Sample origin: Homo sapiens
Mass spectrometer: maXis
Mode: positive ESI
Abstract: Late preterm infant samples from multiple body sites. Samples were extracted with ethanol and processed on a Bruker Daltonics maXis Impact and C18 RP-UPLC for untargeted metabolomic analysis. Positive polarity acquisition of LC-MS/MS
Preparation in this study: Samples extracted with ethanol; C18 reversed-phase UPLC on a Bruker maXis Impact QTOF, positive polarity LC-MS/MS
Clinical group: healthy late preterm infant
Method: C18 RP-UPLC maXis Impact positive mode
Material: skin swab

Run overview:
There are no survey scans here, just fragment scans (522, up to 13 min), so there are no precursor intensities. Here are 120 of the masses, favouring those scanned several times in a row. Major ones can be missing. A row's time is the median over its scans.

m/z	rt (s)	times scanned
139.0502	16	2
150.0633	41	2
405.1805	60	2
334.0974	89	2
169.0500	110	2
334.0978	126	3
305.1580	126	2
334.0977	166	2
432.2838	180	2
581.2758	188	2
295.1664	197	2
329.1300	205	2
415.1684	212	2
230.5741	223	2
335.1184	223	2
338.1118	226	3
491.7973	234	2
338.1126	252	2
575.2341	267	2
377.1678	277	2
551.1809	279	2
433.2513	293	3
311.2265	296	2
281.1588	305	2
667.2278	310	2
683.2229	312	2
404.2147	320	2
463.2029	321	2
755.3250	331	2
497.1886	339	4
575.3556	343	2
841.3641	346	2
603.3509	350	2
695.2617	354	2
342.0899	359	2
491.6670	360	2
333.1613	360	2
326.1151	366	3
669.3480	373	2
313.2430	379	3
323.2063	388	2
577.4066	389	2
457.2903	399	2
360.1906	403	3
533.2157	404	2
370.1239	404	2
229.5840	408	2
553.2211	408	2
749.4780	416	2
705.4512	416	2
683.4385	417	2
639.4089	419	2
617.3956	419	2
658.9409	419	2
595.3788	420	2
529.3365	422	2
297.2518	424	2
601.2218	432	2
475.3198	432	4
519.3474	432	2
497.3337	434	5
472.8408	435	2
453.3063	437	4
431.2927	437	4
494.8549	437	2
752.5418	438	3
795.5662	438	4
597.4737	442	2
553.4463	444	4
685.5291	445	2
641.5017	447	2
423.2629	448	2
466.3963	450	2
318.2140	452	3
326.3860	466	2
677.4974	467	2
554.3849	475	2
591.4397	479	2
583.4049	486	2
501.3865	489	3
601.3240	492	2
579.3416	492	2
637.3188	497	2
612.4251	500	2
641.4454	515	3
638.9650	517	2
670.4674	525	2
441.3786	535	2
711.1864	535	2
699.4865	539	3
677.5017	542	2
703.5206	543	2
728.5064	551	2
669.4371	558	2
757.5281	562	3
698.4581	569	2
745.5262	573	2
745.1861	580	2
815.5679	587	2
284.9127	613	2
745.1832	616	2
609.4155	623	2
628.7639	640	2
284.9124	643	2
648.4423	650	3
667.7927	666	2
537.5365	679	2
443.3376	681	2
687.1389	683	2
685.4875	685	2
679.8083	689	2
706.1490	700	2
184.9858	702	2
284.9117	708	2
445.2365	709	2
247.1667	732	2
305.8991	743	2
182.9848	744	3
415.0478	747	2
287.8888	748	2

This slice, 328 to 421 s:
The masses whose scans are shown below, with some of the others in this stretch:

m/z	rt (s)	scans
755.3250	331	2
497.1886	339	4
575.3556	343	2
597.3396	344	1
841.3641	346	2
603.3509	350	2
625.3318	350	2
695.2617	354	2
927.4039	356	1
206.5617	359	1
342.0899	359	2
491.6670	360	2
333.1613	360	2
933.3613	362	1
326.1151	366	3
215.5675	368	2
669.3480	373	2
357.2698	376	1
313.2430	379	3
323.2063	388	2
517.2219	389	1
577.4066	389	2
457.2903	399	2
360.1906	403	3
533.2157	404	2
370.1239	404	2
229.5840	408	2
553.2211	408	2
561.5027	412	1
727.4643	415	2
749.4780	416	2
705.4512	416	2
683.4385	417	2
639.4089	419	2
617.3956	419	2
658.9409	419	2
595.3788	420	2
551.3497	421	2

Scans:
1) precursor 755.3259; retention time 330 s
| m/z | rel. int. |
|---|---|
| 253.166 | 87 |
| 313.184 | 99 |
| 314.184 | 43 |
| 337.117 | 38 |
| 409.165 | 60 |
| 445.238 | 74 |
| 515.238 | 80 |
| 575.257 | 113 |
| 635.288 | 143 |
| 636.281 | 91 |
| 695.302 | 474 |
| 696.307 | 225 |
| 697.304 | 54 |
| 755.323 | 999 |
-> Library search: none. Formula: undetermined. Mass differences fit C2H4O2 to 695.302, C6H12O6 to 575.257.

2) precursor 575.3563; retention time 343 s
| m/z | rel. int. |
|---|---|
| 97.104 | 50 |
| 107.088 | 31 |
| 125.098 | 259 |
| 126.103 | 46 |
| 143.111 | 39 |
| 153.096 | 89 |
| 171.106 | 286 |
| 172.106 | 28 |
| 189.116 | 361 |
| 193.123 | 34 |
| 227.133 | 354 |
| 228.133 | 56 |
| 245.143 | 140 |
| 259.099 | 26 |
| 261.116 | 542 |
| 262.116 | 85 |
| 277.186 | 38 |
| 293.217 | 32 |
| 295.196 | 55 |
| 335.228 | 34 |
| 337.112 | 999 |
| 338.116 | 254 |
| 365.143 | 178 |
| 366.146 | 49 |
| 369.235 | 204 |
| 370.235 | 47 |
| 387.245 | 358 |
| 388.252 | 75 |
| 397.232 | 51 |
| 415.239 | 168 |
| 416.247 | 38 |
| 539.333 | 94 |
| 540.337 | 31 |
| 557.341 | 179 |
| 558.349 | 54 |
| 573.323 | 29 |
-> Ion formula probably C28H51N2O10+. This spectrum alone may not be enough to confirm it.
Peak assignments: 557.341 = C28H49N2O9+ (H2O lost); 539.333 = C28H47N2O8+ (2 H2O lost); 397.232 = C20H33N2O6+; 387.245 = C19H35N2O6+; 365.143 = C15H25O10+; 337.112 = C13H21O10+

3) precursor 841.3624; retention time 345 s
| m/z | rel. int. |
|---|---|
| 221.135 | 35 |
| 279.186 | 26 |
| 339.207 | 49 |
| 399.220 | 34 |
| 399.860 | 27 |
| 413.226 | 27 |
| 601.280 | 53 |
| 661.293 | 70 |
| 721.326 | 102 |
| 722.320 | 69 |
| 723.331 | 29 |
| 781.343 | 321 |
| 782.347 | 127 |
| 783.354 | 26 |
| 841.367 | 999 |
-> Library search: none. Formula: undetermined. Mass differences fit C2H4O2 to 781.343, C6H12O6 to 661.293.

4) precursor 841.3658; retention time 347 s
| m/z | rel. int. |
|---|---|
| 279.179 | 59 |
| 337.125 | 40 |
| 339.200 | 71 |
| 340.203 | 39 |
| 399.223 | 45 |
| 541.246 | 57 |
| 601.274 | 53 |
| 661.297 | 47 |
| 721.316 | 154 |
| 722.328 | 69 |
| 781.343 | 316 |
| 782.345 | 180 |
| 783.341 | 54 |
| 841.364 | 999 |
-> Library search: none. Formula: undetermined. Mass differences fit C2H4O2 to 781.343, C6H12O6 to 661.297.

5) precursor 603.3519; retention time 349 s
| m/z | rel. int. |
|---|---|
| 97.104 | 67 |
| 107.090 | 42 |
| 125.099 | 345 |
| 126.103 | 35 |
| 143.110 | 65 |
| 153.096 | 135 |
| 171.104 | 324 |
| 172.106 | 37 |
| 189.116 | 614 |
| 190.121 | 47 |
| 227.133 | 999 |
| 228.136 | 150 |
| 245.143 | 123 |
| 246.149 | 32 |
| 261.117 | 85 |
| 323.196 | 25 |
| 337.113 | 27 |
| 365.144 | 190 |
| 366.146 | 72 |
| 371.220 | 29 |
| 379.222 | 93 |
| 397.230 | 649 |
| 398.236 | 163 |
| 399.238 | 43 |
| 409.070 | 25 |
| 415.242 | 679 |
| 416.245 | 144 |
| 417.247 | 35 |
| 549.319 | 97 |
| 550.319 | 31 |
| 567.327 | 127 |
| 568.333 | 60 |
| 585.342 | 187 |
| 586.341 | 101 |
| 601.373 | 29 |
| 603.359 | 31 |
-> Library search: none. Formula: undetermined. Mass differences fit H2O to 585.342, 2 H2O to 567.327.

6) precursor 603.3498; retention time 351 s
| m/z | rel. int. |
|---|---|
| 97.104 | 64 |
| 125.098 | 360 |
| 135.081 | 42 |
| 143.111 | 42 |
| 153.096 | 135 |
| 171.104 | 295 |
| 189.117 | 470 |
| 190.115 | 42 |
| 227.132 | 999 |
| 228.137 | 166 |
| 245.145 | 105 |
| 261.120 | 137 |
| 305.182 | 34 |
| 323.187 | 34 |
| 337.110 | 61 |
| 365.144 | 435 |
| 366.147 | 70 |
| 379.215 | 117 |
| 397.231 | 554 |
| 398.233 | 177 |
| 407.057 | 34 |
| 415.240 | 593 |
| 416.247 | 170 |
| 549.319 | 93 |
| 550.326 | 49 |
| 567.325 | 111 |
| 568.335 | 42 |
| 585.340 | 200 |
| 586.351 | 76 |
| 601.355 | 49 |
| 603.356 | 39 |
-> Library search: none. Formula: undetermined. Mass differences fit H2O to 585.340, 2 H2O to 567.325.

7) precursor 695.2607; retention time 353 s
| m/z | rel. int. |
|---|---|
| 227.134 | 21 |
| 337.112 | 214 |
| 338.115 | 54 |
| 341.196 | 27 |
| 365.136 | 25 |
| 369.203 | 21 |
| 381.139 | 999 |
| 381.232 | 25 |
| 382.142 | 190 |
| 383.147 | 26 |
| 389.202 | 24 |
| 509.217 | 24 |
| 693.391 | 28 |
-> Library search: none. Candidate ion formulas, none certain: C33H43O16+ 0.17.

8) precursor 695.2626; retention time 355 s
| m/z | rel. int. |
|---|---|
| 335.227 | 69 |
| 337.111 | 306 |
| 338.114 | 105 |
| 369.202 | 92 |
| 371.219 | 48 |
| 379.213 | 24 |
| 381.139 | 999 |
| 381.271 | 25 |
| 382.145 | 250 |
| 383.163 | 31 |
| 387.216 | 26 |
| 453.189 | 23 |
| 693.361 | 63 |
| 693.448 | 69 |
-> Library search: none. Candidate ion formulas, none certain: C27H43N4O17+ 0.09.

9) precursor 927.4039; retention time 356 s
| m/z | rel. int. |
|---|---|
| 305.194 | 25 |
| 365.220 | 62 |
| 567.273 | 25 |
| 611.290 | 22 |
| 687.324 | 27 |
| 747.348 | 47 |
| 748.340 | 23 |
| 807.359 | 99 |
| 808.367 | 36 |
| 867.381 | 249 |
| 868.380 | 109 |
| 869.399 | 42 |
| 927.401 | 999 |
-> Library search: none. Formula: undetermined. Mass differences fit C2H4O2 to 867.381, C6H12O6 to 747.348.

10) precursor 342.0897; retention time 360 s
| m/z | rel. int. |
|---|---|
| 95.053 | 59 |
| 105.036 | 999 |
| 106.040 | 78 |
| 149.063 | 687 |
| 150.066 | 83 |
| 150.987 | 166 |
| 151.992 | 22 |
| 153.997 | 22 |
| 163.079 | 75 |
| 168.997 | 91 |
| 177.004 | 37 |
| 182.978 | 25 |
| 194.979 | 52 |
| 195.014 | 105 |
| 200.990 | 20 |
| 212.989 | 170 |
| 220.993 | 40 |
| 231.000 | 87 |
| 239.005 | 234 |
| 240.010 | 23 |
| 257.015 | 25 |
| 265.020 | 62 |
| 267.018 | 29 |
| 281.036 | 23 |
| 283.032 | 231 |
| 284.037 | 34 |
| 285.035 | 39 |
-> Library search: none. Candidate ion formulas, none certain: C17H16N3O3S+ 0.62. Top candidate: [M+H]+ of C17H15N3O3S. If C17H16N3O3S+: assigned product ions: 168.997 C7H5O3S+, 105.036 C4H9OS+.

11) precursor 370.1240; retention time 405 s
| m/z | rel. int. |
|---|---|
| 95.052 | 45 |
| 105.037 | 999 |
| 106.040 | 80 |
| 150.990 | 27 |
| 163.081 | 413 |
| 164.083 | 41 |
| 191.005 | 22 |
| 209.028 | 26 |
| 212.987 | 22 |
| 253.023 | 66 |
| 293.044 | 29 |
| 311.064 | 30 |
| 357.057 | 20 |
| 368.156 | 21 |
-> Formula only (level 4): C16H20FN3O4S, [M+H]+.
Peak assignments: 163.081 = C7H15O2S+; 105.037 = C4H9OS+; 95.052 = C3H8FO2+

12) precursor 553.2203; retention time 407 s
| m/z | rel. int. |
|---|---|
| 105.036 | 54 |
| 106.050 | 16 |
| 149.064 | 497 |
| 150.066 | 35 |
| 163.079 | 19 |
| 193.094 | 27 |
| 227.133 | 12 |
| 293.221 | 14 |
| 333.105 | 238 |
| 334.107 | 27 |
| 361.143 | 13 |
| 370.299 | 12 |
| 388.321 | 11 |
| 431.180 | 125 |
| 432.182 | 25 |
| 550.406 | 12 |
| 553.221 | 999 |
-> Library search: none. Candidate ion formulas, none certain: C30H37N2O4S2+ 0.10.

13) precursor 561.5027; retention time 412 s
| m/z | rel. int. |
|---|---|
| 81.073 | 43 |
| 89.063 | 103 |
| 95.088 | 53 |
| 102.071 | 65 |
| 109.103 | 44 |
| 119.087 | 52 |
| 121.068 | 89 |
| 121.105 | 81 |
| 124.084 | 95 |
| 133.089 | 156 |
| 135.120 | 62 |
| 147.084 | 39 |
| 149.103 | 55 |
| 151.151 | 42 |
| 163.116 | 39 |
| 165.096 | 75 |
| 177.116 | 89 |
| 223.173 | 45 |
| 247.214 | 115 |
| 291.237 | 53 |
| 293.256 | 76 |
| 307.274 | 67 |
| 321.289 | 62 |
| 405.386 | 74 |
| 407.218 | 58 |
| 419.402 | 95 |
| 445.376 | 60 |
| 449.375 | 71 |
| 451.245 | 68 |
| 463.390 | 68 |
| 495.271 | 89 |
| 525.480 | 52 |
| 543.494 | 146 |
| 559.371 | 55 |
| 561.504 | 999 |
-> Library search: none. Formula: undetermined. Mass differences fit H2O to 543.494, 2 H2O to 525.480. Low-mass fragments fit 95.088 C7H11+.

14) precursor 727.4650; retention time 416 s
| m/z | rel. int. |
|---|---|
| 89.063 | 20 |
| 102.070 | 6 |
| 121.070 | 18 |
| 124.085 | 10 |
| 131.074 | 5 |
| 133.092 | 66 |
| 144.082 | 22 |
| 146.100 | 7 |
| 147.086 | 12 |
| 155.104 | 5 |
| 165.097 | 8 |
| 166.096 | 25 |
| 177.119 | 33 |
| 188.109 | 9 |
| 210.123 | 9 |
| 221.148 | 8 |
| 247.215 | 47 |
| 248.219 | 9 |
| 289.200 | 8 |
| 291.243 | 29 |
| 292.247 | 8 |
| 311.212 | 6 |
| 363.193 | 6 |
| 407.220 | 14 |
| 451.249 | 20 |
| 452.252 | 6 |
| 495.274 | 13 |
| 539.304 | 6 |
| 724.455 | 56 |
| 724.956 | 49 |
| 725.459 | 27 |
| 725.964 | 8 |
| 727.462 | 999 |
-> Ion formula probably C37H68NaO12+. Another ion of the same compound would help confirm this.

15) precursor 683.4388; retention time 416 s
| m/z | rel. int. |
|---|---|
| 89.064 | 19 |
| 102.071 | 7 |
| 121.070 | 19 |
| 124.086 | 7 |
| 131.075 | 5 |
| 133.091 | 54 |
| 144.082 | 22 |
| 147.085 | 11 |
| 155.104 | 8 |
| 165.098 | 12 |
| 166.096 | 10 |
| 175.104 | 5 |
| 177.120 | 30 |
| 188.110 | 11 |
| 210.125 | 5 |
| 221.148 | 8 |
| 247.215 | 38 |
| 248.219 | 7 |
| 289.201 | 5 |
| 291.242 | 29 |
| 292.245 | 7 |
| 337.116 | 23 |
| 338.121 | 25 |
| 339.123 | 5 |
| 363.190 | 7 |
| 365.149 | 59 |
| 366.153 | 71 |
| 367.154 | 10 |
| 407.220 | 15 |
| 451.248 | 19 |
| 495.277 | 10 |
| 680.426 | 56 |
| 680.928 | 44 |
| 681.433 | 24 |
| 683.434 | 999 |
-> Ion formula probably C35H64NaO11+. A better scan would help confirm this.

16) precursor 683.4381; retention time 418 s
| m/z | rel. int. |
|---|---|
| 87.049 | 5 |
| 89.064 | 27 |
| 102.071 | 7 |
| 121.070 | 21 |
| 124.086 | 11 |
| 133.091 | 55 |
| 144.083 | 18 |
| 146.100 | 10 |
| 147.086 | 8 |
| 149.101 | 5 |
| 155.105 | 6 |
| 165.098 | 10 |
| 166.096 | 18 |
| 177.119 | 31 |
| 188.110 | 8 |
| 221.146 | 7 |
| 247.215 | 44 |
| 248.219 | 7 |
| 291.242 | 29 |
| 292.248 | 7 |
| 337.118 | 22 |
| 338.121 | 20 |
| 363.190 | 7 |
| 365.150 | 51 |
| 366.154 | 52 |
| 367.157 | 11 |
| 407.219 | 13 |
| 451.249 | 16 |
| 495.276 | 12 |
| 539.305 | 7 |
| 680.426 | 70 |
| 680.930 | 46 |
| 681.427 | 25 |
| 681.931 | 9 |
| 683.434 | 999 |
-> Ion formula probably C35H64NaO11+. A better scan would help confirm this.

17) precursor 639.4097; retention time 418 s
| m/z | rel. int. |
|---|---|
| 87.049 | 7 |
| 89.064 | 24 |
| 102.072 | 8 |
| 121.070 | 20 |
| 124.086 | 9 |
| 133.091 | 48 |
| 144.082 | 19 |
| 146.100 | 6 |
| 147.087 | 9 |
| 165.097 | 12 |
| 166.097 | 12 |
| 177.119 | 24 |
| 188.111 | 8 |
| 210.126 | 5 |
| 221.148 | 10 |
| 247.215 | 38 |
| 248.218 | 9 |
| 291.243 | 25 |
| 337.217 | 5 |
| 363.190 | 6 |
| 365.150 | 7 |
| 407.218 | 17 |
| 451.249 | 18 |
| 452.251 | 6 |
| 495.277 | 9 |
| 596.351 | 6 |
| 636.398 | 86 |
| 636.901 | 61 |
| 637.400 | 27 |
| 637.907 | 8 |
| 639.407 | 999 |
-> Ion formula probably C33H60NaO10+. A better scan would help confirm this.

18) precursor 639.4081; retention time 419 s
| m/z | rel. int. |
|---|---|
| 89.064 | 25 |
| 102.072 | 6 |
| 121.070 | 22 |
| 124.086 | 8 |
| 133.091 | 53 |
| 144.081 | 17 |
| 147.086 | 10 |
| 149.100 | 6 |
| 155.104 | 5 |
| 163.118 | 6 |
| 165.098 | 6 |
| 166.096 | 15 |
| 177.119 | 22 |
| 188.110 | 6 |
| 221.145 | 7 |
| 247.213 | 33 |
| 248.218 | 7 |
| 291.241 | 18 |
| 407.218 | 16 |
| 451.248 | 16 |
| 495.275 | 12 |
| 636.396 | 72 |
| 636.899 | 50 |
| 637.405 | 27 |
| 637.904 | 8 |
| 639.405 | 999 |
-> Ion formula probably C33H60NaO10+. A better scan would help confirm this.

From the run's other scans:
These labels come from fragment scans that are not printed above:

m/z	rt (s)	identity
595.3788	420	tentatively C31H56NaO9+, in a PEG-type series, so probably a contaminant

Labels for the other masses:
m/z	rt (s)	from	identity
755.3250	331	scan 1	not assigned
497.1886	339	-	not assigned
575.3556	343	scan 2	tentatively C28H51N2O10+
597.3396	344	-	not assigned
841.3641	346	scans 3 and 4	not assigned
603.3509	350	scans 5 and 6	not assigned
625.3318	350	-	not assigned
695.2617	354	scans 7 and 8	not assigned
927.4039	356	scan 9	not assigned
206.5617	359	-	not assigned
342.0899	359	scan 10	not assigned
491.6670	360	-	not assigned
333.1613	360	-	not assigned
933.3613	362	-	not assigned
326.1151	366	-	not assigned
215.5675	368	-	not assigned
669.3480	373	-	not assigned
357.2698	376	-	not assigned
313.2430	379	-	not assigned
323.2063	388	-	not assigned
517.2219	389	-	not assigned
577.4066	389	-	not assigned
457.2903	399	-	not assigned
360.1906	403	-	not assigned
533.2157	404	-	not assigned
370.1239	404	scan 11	probably C16H20FN3O4S [M+H]+
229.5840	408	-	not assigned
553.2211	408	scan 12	not assigned
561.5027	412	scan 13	not assigned
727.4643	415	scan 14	tentatively C37H68NaO12+, in a PEG-type series, so probably a contaminant
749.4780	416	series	probably an ethoxylated polymer, in a series 44.026 Da apart in neutral mass
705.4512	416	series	probably an ethoxylated polymer, in a series 44.026 Da apart in neutral mass
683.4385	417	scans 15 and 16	tentatively C35H64NaO11+, in a PEG-type series, so probably a contaminant
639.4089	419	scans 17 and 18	tentatively C33H60NaO10+, in a PEG-type series, so probably a contaminant
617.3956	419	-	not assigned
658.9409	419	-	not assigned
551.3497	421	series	probably an ethoxylated polymer, in a series 44.026 Da apart in neutral mass